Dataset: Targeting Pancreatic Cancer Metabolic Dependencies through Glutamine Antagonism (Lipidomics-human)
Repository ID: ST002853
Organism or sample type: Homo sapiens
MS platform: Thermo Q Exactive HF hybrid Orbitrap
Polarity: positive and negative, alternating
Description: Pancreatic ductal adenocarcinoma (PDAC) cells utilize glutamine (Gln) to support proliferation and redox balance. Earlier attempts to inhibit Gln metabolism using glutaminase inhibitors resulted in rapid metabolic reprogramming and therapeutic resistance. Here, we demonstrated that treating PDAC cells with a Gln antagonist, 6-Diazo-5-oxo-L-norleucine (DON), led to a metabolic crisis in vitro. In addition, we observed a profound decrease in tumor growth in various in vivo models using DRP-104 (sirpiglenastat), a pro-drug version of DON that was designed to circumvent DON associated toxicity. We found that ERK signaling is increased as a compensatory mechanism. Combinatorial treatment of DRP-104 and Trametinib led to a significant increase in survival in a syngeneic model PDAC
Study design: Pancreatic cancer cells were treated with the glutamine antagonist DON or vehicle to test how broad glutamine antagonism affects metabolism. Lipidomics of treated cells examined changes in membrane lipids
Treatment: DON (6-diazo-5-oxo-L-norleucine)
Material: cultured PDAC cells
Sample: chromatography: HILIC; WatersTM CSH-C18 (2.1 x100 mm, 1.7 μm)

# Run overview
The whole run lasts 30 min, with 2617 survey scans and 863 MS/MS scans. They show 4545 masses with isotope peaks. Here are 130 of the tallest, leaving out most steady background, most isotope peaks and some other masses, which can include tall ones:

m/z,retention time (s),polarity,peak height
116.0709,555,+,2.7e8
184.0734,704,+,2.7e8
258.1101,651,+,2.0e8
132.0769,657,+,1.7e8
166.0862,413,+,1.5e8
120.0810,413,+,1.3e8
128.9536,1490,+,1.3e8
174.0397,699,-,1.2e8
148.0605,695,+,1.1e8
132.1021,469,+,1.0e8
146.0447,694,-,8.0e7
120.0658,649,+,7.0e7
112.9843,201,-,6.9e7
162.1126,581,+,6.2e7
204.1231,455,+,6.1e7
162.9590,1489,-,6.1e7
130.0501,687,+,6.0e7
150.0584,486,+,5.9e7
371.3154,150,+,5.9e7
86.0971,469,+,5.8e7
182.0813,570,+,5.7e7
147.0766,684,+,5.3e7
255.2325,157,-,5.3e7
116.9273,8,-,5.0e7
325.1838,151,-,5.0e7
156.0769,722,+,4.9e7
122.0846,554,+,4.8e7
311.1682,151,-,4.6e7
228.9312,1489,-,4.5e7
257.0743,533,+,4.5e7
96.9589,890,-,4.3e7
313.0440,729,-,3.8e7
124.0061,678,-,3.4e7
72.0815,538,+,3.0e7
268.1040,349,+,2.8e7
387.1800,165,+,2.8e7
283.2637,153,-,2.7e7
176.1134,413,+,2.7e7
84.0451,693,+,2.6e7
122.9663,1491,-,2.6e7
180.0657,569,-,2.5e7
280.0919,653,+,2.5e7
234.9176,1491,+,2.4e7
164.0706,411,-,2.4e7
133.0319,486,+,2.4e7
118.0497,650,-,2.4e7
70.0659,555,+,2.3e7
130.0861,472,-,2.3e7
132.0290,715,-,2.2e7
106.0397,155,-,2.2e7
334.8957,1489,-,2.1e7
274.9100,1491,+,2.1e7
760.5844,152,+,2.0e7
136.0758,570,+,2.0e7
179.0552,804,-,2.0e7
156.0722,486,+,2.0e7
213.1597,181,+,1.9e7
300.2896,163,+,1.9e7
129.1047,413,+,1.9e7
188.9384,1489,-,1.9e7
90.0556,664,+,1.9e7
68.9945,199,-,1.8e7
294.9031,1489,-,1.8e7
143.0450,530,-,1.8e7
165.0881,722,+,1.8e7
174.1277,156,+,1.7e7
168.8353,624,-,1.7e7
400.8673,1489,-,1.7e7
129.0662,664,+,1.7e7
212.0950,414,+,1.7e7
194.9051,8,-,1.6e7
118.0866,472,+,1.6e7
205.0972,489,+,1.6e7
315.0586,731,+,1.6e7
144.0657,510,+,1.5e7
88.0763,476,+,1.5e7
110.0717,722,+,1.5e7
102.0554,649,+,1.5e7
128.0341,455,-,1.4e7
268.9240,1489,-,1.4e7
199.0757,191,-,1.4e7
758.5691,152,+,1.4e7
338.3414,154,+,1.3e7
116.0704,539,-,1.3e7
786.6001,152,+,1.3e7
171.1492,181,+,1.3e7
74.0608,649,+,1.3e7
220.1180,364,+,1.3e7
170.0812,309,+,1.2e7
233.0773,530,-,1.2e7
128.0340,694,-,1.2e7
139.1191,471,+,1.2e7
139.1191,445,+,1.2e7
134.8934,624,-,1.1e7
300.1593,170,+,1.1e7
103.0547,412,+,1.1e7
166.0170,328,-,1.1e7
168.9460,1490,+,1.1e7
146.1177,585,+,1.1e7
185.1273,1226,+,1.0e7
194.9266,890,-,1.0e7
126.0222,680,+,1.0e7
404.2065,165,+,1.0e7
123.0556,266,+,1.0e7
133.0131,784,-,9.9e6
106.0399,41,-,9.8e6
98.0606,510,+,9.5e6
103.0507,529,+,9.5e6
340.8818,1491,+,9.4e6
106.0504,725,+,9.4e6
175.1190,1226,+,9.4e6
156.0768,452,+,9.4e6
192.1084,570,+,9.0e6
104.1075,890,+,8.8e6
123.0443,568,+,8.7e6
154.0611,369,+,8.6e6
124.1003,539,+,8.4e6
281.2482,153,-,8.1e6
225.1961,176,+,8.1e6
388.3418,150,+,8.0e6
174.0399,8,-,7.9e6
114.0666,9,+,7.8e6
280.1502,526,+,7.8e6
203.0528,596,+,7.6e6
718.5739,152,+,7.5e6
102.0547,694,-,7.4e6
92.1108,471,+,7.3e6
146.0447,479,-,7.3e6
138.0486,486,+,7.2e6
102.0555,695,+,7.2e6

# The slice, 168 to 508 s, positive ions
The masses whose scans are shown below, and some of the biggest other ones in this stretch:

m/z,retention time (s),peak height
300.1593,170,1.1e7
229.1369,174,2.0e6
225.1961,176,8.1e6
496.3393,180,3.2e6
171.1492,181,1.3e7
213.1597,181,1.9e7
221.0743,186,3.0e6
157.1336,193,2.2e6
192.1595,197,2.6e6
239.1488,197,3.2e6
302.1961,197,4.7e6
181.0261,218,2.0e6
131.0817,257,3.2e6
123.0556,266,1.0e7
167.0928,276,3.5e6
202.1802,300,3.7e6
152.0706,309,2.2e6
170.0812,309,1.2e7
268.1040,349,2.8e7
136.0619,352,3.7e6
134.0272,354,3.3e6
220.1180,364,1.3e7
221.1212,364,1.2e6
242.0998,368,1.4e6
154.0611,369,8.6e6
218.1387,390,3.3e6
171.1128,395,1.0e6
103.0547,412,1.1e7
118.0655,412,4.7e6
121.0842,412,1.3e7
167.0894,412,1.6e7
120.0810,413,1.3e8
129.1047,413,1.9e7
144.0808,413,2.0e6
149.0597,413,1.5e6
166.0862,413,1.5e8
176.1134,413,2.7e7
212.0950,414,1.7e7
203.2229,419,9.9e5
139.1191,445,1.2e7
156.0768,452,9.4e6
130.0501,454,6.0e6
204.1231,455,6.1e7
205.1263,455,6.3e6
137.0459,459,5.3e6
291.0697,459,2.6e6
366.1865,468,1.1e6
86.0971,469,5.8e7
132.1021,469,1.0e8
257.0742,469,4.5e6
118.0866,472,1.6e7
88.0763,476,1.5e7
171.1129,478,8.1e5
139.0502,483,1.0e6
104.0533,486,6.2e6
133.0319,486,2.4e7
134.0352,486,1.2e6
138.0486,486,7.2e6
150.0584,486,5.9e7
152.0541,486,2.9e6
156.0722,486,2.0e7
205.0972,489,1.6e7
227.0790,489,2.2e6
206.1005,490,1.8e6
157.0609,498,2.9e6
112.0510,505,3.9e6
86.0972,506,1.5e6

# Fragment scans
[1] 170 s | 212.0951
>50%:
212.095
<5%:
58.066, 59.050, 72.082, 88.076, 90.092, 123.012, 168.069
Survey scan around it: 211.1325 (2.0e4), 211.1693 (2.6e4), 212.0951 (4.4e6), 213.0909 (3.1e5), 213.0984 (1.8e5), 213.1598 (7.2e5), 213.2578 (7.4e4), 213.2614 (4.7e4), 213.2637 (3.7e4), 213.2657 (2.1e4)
Ion formula C7H18NO4S+; adduct and structure open. Estimated probability 1.00. Class: Organic sulfonic acids and derivatives.
Peak formulas, by exact mass: 58.066 C3H8N+; 59.050 C3H7O+; 72.082 C4H10N+; 88.076 C4H10NO+; 90.092 C4H12NO+; 123.012 C3H7O3S+ (C4H11NO lost); 168.069 C5H14NO3S+ (C2H4O lost); 212.095 precursor

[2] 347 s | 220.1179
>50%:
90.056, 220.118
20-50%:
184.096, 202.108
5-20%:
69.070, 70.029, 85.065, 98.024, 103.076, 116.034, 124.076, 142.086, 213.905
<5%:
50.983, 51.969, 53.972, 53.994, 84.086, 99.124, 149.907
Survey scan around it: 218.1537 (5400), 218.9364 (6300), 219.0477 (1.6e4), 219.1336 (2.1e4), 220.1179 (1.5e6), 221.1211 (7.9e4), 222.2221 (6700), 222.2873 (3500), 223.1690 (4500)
[M+H]+ of pantothenic acid (C9H17NO5); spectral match. CC(C)(CO)C(O)C(=O)NCCC(=O)O. Compound class: Organooxygen compounds.
Peak formulas, by exact mass: 69.070 C5H9+; 85.065 C5H9O+; 90.056 C3H8NO2+; 98.024 C4H4NO2+; 103.076 C5H11O2+ (*C(O)C(C)(C)CO); 116.034 C4H6NO3+ (*C(=O)NCCC(=O)O); 124.076 C7H10NO+; 142.086 C7H12NO2+ (C2H6O3 lost); 202.108 C9H16NO4+ (H2O lost); 220.118 precursor

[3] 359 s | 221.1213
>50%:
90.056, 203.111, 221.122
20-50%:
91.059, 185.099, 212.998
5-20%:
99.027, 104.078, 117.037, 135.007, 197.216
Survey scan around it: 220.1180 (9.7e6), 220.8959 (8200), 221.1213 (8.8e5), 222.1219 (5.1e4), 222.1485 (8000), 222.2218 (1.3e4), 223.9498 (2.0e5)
Ion formula C9H18NO5+; adduct and structure open. What was isolated is the M+1 isotope of that ion.

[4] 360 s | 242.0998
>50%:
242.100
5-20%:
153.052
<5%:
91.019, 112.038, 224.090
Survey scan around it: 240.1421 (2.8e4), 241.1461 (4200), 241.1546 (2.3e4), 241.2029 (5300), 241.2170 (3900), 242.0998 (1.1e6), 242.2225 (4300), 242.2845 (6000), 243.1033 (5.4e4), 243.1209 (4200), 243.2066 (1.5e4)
This mass peaks at the same time as that of scan 2, and together they fit one molecule, C9H17NO5, as [M+H]+ there and [M+Na]+ here. pantothenic acid, CC(C)(CO)C(O)C(=O)NCCC(=O)O or a close isomer (C9H17NO5, [M+Na]+). Estimated probability 0.91. Class: Organooxygen compounds.
Chance of each structure for C9H17NO5 [M+Na]+: pantothenic acid, CC(C)(CO)C(O)C(=O)NCCC(=O)O, p=0.46; something else, p=0.54
Peak formulas, by exact mass: 112.038 C3H7NNaO2+; 153.052 C6H10NaO3+ (C3H7NO2 lost); 224.090 C9H15NNaO4+ (H2O lost); 242.100 precursor

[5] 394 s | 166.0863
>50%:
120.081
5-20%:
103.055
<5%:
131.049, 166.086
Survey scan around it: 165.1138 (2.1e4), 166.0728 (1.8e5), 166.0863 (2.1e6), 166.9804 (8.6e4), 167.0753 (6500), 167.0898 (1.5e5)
Neutral formula C9H11NO2 ([M+H]+); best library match Phenylalanine, SMILES NC(Cc1ccccc1)C(=O)O. Class: Organic acids and derivatives > Carboxylic acids and derivatives.
Peak formulas, by exact mass: 103.055 C8H7+ (CH5NO2 lost); 120.081 C8H10N+ (CH2O2 lost); 131.049 C9H7O+ (H2O + NH3 lost); 166.086 precursor

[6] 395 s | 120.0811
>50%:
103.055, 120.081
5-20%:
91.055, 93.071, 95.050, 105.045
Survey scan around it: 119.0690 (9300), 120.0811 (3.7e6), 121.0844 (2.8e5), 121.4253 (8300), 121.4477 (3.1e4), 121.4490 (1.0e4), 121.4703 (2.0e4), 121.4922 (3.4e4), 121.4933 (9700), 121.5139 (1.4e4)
Comes out with scan 5, which has this ion among its fragments, so it may be a piece formed before the scan. Going by this scan only: Ion formula C8H10N+; adduct and structure open. Estimated probability 1.00.
Peak formulas, by exact mass: 91.055 C7H7+ (CH3N lost); 93.071 C7H9+ (HCN lost); 103.055 C8H7+ (NH3 lost); 120.081 precursor

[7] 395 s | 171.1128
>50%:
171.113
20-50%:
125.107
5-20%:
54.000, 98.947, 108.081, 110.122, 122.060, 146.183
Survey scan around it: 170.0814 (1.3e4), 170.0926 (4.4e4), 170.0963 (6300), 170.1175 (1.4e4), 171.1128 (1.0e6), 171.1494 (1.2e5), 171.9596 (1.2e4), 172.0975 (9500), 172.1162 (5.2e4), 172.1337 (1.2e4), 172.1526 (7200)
Neutral losses: CH2O2 to 125.107. Ranked ion formulas (unconfirmed): C8H15N2O2+, score 0.57. Assuming C8H15N2O2+: fragments: 125.107 C7H13N2+, 122.060 C7H8NO+, 108.081 C7H10N+.

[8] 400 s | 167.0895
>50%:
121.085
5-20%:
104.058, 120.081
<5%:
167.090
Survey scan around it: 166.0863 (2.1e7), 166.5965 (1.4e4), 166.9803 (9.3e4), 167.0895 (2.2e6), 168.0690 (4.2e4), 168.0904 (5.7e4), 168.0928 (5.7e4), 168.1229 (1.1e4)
Ion formula C9H12NO2+; adduct and structure open. What was isolated is the M+1 isotope of that ion.

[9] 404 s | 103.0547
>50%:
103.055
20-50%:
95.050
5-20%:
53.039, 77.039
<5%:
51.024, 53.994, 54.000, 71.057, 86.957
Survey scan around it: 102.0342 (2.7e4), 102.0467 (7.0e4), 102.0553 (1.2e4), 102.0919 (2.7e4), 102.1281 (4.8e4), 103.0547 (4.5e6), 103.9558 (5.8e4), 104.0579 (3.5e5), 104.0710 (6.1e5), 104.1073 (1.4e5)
Elutes with scan 5, which has this ion among its fragments, so it may be a piece formed before the scan. Without that clue: Ion formula C8H7+; adduct and structure open.

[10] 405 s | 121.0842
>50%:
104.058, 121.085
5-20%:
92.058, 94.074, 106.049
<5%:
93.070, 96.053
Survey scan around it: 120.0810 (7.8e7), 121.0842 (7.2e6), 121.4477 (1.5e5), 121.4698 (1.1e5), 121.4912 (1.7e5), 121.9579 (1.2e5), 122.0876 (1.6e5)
Ion formula C8H10N+; adduct and structure open. What was isolated is the M+1 isotope of that ion.

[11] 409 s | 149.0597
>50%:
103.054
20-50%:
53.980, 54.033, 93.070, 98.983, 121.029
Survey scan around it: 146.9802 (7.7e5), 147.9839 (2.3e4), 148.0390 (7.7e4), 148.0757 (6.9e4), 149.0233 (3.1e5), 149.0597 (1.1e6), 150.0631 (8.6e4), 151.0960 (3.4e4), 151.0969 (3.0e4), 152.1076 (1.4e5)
This mass peaks at the same time as that of scan 5, and the two masses fit one molecule, C9H11NO2, as [M+H]+ there and [M+H-NH3]+ here. That would make the ion C9H9O2+.
Chance of each structure for C9H8O2 [M+H]+: 3,4-dihydroisocoumarin, O=C1OCCc2ccccc21, p=0.11; 1,4a,5,5a-tetrahydrocyclopropa[f][2]benzofuran-3-one, O=C1OCC2=CC3CC3C=C12, p=0.06; 3,3a-dihydrocyclohepta[b]furan-2-one, O=C1CC2C=CC=CC=C2O1, p=0.04; something else, p=0.79
Peak formulas, by exact mass: 93.070 C7H9+ (C2O2 lost); 103.054 C8H7+ (CH2O2 lost); 121.029 C7H5O2+ (C2H4 lost)

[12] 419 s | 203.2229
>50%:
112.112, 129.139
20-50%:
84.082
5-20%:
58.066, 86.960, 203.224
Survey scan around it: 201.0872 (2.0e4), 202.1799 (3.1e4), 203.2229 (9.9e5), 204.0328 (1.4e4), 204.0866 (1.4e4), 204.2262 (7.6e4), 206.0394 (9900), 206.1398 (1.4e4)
Best structure, with high confidence: Spermine, NCCCNCCCCNCCCN (C10H26N4, [M+H]+). Estimated probability 0.92. Class: Organonitrogen compounds.
Chance of each structure for C10H26N4 [M+H]+: Spermine, NCCCNCCCCNCCCN, p=0.92; something else, p=0.08
Peak formulas, by exact mass: 58.066 C3H8N+; 84.082 C5H10N+; 129.139 C7H17N2+ (*CCCCNCCCN); 203.224 precursor

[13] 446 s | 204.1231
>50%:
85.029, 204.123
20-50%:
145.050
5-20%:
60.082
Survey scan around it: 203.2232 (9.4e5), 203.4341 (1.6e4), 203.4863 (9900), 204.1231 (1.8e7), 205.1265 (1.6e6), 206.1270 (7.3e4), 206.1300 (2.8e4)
[M+H]+ of Acetylcarnitine (C9H17NO4); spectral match. CC(=O)OC(CC(=O)[O-])C[N+](C)(C)C Shorthand CAR 2:0. Belongs to Lipids and lipid-like molecules > Fatty Acyls.
Peak formulas, by exact mass: 60.082 C3H10N+ protonated trimethylamine; 85.029 C4H5O2+ acylcarnitine marker; 145.050 C6H9O4+ (C3H9N lost); 204.123 precursor

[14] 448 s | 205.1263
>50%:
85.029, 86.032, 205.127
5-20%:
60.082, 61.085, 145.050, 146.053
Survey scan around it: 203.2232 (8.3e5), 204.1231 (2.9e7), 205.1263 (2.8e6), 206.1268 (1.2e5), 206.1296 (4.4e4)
Ion formula C9H18NO4+; adduct and structure open. Estimated probability 0.98. Class: Carboxylic acids and derivatives. What was isolated is the M+1 isotope of that ion.

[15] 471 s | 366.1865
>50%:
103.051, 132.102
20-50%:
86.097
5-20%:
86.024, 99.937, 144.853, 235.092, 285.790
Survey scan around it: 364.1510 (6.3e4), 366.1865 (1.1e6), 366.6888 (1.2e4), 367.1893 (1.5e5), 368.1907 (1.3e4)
Ranked ion formulas (unconfirmed): C14H28N3O8+, score 0.80. Top candidate: [M+H]+ of C14H27N3O8. Assuming C14H28N3O8+: fragments: 235.092 C8H15N2O6+, 132.102 C6H14NO2+, 103.051 C3H7N2O2+, 86.097 C5H12N+, 86.024 C3H4NO2+.

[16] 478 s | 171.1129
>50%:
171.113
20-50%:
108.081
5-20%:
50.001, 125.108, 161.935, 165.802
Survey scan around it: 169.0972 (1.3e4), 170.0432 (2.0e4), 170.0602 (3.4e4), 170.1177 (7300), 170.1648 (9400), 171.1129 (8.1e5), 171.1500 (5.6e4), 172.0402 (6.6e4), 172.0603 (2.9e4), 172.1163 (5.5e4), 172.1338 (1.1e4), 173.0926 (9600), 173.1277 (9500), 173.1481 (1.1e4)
Ion formula C8H15N2O2+; adduct and structure open. Estimated probability 0.99. Class: Carboxylic acids and derivatives.
Chance of each structure for C8H14N2O2 [M+H]+: 2-amino-7-cyanoheptanoic acid, N#CCCCCCC(N)C(=O)O, p=0.11; something else, p=0.89
Peak formulas, by exact mass: 108.081 C7H10N+ (CH5NO2 lost); 125.108 C7H13N2+ (CH2O2 lost); 171.113 precursor

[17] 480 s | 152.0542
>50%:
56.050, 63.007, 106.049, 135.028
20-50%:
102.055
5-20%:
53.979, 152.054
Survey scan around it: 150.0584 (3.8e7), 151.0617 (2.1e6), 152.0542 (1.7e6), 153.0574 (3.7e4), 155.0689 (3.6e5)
Neutral losses: NH3 to 135.028, CH2O2 to 106.049.

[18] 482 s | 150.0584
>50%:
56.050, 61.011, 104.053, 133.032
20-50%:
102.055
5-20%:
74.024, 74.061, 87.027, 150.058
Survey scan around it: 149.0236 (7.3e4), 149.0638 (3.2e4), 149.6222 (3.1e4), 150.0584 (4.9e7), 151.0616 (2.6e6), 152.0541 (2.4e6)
Methionine, C5H11NO2S, [M+H]+, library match (level 2). SMILES CSCCC(N)C(=O)O. (Organic acids and derivatives / Carboxylic acids and derivatives).
Peak formulas, by exact mass: 56.050 C3H6N+ (C2H6O2S lost); 61.011 C2H5S+ (C3H7NO2 lost); 74.024 C2H4NO2+ (C3H8S lost); 74.061 C3H8NO+ (C2H4OS lost); 87.027 C4H7S+ (CH5NO2 lost); 102.055 C4H8NO2+ (CH4S lost); 104.053 C4H10NS+ (CH2O2 lost); 133.032 C5H9O2S+ (NH3 lost); 150.058 precursor

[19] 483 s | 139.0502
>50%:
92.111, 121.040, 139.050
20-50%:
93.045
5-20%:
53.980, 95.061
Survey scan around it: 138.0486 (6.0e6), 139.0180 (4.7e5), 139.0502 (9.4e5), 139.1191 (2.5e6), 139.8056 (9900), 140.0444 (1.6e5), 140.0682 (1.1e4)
Likely formula C6H6N2O2 ([M+H]+, ion C6H7N2O2+). Estimated probability 0.77. The spectrum may be mixed.
Chance of each structure for C6H6N2O2 [M+H]+: Urocanic acid, O=C(O)C=Cc1cnc[nH]1, p=0.38; 2-aminonicotinic acid, Nc1ncccc1C(=O)O, p=0.06; 4-aminonicotinic acid, Nc1ccncc1C(=O)O, p=0.06; something else, p=0.50
Peak formulas, by exact mass: 93.045 C5H5N2+ (CH2O2 lost); 95.061 C5H7N2+ (CO2 lost); 121.040 C6H5N2O+ (H2O lost); 139.050 precursor

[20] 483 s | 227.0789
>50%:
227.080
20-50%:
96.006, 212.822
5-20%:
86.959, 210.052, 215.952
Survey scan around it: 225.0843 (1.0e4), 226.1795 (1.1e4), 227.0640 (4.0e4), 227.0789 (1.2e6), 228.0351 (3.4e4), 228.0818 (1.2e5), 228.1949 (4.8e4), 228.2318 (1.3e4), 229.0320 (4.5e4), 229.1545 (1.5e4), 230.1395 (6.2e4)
Best ion formula, uncertain: C11H12N2NaO2+.

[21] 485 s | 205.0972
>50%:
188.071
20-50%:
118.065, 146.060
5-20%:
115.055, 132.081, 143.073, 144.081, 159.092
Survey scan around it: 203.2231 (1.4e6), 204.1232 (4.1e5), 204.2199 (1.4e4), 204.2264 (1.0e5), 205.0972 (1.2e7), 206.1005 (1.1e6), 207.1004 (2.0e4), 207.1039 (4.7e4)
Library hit: Tryptophan; C11H12N2O2; [M+H]+; c1ccc2[nH]cc(CC(N)C(=O)O)c2c1. (Indoles and derivatives).
Peak formulas, by exact mass: 115.055 C9H7+ (C2H6N2O2 lost); 118.065 C8H8N+ (*c1c[nH]c2ccccc12); 132.081 C9H10N+ (*Cc1c[nH]c2ccccc12); 144.081 C10H10N+ (CH3NO2 lost); 146.060 C9H8NO+ (C2H5NO lost); 159.092 C10H11N2+ tryptophan immonium; 188.071 C11H10NO2+ (NH3 lost)

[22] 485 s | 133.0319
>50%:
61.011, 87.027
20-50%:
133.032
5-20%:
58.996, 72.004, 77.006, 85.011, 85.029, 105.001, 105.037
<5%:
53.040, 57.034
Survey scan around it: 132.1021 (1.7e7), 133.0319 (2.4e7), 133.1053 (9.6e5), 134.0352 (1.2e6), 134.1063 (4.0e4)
Appears at about the same time as scan 18, and the two masses fit one molecule, C5H11NO2S, as [M+H]+ there and [M+H-NH3]+ here. That would make the ion C5H9O2S+.
Peak formulas, by exact mass: 53.040 C4H5+ (CH4O2S lost); 57.034 C3H5O+ (C2H4OS lost); 58.996 C2H3S+ (C3H6O2 lost); 61.011 C2H5S+ (C3H4O2 lost); 77.006 C2H5OS+ (C3H4O lost); 85.011 C4H5S+ (CH4O2 lost); 85.029 C4H5O2+ (CH4S lost); 87.027 C4H7S+ (CH2O2 lost); 105.001 C3H5O2S+ (C2H4 lost); 105.037 C4H9OS+ (CO lost); 133.032 precursor

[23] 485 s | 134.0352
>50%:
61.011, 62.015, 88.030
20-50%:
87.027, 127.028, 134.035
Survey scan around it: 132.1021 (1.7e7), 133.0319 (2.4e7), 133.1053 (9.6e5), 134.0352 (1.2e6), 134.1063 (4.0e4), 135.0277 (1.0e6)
Likely formula C5H8O2S ([M+H]+, ion C5H9O2S+). What was isolated is the M+1 isotope of that ion. Estimated probability 0.87.

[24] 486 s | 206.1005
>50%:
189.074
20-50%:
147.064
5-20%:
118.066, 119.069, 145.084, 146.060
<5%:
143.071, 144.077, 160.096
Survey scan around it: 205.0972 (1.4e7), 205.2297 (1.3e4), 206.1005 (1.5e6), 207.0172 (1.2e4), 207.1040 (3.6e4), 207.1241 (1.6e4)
Ion formula C11H13N2O2+; adduct and structure open. What was isolated is the M+1 isotope of that ion.

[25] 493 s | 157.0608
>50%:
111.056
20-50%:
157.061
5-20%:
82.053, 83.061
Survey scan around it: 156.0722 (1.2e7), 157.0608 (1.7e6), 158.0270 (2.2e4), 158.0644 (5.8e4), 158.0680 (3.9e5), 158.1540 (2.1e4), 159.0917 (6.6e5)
Likely O=C(O)C(O)Cc1c[nH]cn1 (C6H8N2O3, [M+H]+). Estimated probability 0.80. Class: Azoles.
Chance of each structure for C6H8N2O3 [M+H]+: O=C(O)C(O)Cc1c[nH]cn1, p=0.80; something else, p=0.20
Peak formulas, by exact mass: 83.061 C4H7N2+ (*Cc1c[nH]cn1); 111.056 C5H7N2O+ (CH2O2 lost); 157.061 precursor

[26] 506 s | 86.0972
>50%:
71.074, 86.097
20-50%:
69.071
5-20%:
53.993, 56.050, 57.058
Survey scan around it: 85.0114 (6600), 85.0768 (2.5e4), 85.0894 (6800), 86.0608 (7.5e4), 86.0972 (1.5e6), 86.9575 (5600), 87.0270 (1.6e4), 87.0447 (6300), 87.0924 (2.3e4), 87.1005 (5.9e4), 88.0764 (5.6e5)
Best ion formula, uncertain: C5H12N+. Estimated probability 0.84.
Chance of each structure: n,n,n-trimethylethenaminium, C=C[N+](C)(C)C as [M]+, p=0.17; diethyl(methanidylidene)azanium, [CH-]=[N+](CC)CC as [M+H]+, p=0.07; N-ethenyl-N-methylethanamine, C=CN(C)CC as [M+H]+, p=0.03; something else, p=0.73
Peak formulas, by exact mass: 56.050 C3H6N+ (C2H6 lost); 69.071 C5H9+ (NH3 lost); 86.097 precursor

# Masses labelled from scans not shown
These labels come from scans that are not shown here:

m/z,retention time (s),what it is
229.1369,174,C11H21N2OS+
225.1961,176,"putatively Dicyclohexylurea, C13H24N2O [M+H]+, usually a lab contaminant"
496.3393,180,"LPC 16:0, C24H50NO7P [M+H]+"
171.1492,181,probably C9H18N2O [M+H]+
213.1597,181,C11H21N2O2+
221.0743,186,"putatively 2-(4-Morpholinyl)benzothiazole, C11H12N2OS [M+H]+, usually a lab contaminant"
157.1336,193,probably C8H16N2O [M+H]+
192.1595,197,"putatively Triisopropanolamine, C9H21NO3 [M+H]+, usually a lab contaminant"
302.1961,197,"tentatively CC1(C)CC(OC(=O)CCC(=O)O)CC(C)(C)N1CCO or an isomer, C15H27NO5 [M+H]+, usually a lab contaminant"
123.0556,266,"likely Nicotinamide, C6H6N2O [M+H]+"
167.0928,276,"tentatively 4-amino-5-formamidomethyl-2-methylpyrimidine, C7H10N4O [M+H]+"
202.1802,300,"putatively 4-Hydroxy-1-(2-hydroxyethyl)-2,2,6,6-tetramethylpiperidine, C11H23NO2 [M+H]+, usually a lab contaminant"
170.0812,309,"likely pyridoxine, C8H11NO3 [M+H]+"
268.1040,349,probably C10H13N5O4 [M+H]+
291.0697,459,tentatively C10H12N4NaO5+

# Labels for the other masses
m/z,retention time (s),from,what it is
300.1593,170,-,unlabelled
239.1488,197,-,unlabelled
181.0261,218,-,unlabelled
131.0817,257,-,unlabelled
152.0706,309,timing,probably [M+H-H2O]+ of the molecule that gives 170.0812 (likely pyridoxine)
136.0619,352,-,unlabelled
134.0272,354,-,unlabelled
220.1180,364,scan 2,"putatively pantothenic acid, C9H17NO5 [M+H]+"
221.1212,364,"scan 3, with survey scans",probably an isotope peak of 220.1180
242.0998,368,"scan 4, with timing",probably [M+Na]+ of the molecule that gives 220.1180 (putatively pantothenic acid)
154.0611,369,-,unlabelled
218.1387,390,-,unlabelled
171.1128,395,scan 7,unlabelled
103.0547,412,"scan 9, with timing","C8H7+, probably an in-source fragment of the molecule that gives 166.0862 (putatively Phenylalanine)"
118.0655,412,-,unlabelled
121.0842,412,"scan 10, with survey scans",probably an isotope peak of 120.0810
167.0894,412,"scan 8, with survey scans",probably an isotope peak of 166.0862
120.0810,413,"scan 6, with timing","C8H10N+, probably an in-source fragment of the molecule that gives 166.0862 (putatively Phenylalanine)"
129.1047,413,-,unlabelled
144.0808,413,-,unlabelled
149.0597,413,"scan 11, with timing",probably [M+H-NH3]+ of the molecule that gives 166.0862 (putatively Phenylalanine)
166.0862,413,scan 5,"putatively Phenylalanine, C9H11NO2 [M+H]+"
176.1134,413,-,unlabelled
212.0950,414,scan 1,C7H18NO4S+
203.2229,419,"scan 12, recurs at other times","Spermine, C10H26N4 [M+H]+ (perhaps background, or a peak's tail)"
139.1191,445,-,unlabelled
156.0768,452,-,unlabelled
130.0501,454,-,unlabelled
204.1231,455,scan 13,"putatively Acetylcarnitine, C9H17NO4 [M+H]+"
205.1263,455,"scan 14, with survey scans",probably an isotope peak of 204.1231
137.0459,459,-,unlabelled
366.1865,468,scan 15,unlabelled
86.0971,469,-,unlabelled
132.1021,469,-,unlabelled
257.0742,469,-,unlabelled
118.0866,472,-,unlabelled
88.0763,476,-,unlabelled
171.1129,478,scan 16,C8H15N2O2+
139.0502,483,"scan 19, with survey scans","probably an isotope peak of 138.0486, and not the ion that its scan alone suggests"
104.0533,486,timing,probably an in-source fragment of the molecule that gives 150.0584 (putatively Methionine)
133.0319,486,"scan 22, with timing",probably [M+H-NH3]+ of the molecule that gives 150.0584 (putatively Methionine)
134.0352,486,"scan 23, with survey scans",probably an isotope peak of 133.0319
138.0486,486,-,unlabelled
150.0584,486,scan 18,"putatively Methionine, C5H11NO2S [M+H]+"
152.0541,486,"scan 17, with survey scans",probably an isotope peak of 150.0584
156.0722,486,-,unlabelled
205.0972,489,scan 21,"putatively Tryptophan, C11H12N2O2 [M+H]+"
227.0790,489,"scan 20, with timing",probably [M+Na]+ of the molecule that gives 205.0972 (putatively Tryptophan)
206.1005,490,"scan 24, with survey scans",probably an isotope peak of 205.0972
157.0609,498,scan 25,"likely O=C(O)C(O)Cc1c[nH]cn1, C6H8N2O3 [M+H]+"
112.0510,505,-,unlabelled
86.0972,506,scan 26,tentatively C5H12N+

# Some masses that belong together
- At 309 s, 2 masses probably come from one molecule, likely pyridoxine (C8H11NO3): 170.0812 [M+H]+ and 152.0706 [M+H-H2O]+.
- At 364 s, 2 masses probably come from one molecule, putatively pantothenic acid (C9H17NO5): 220.1180 [M+H]+ and 242.0998 [M+Na]+.
- At 413 s, 4 masses probably come from one molecule, putatively Phenylalanine (C9H11NO2): 166.0862 [M+H]+, 149.0597 [M+H-NH3]+, 103.0547 fragment and 120.0810 fragment.
- At 486 s, 3 masses probably come from one molecule, putatively Methionine (C5H11NO2S): 150.0584 [M+H]+, 133.0319 [M+H-NH3]+ and 104.0533 fragment.
- At 489 s, 2 masses probably come from one molecule, putatively Tryptophan (C11H12N2O2): 205.0972 [M+H]+ and 227.0790 [M+Na]+.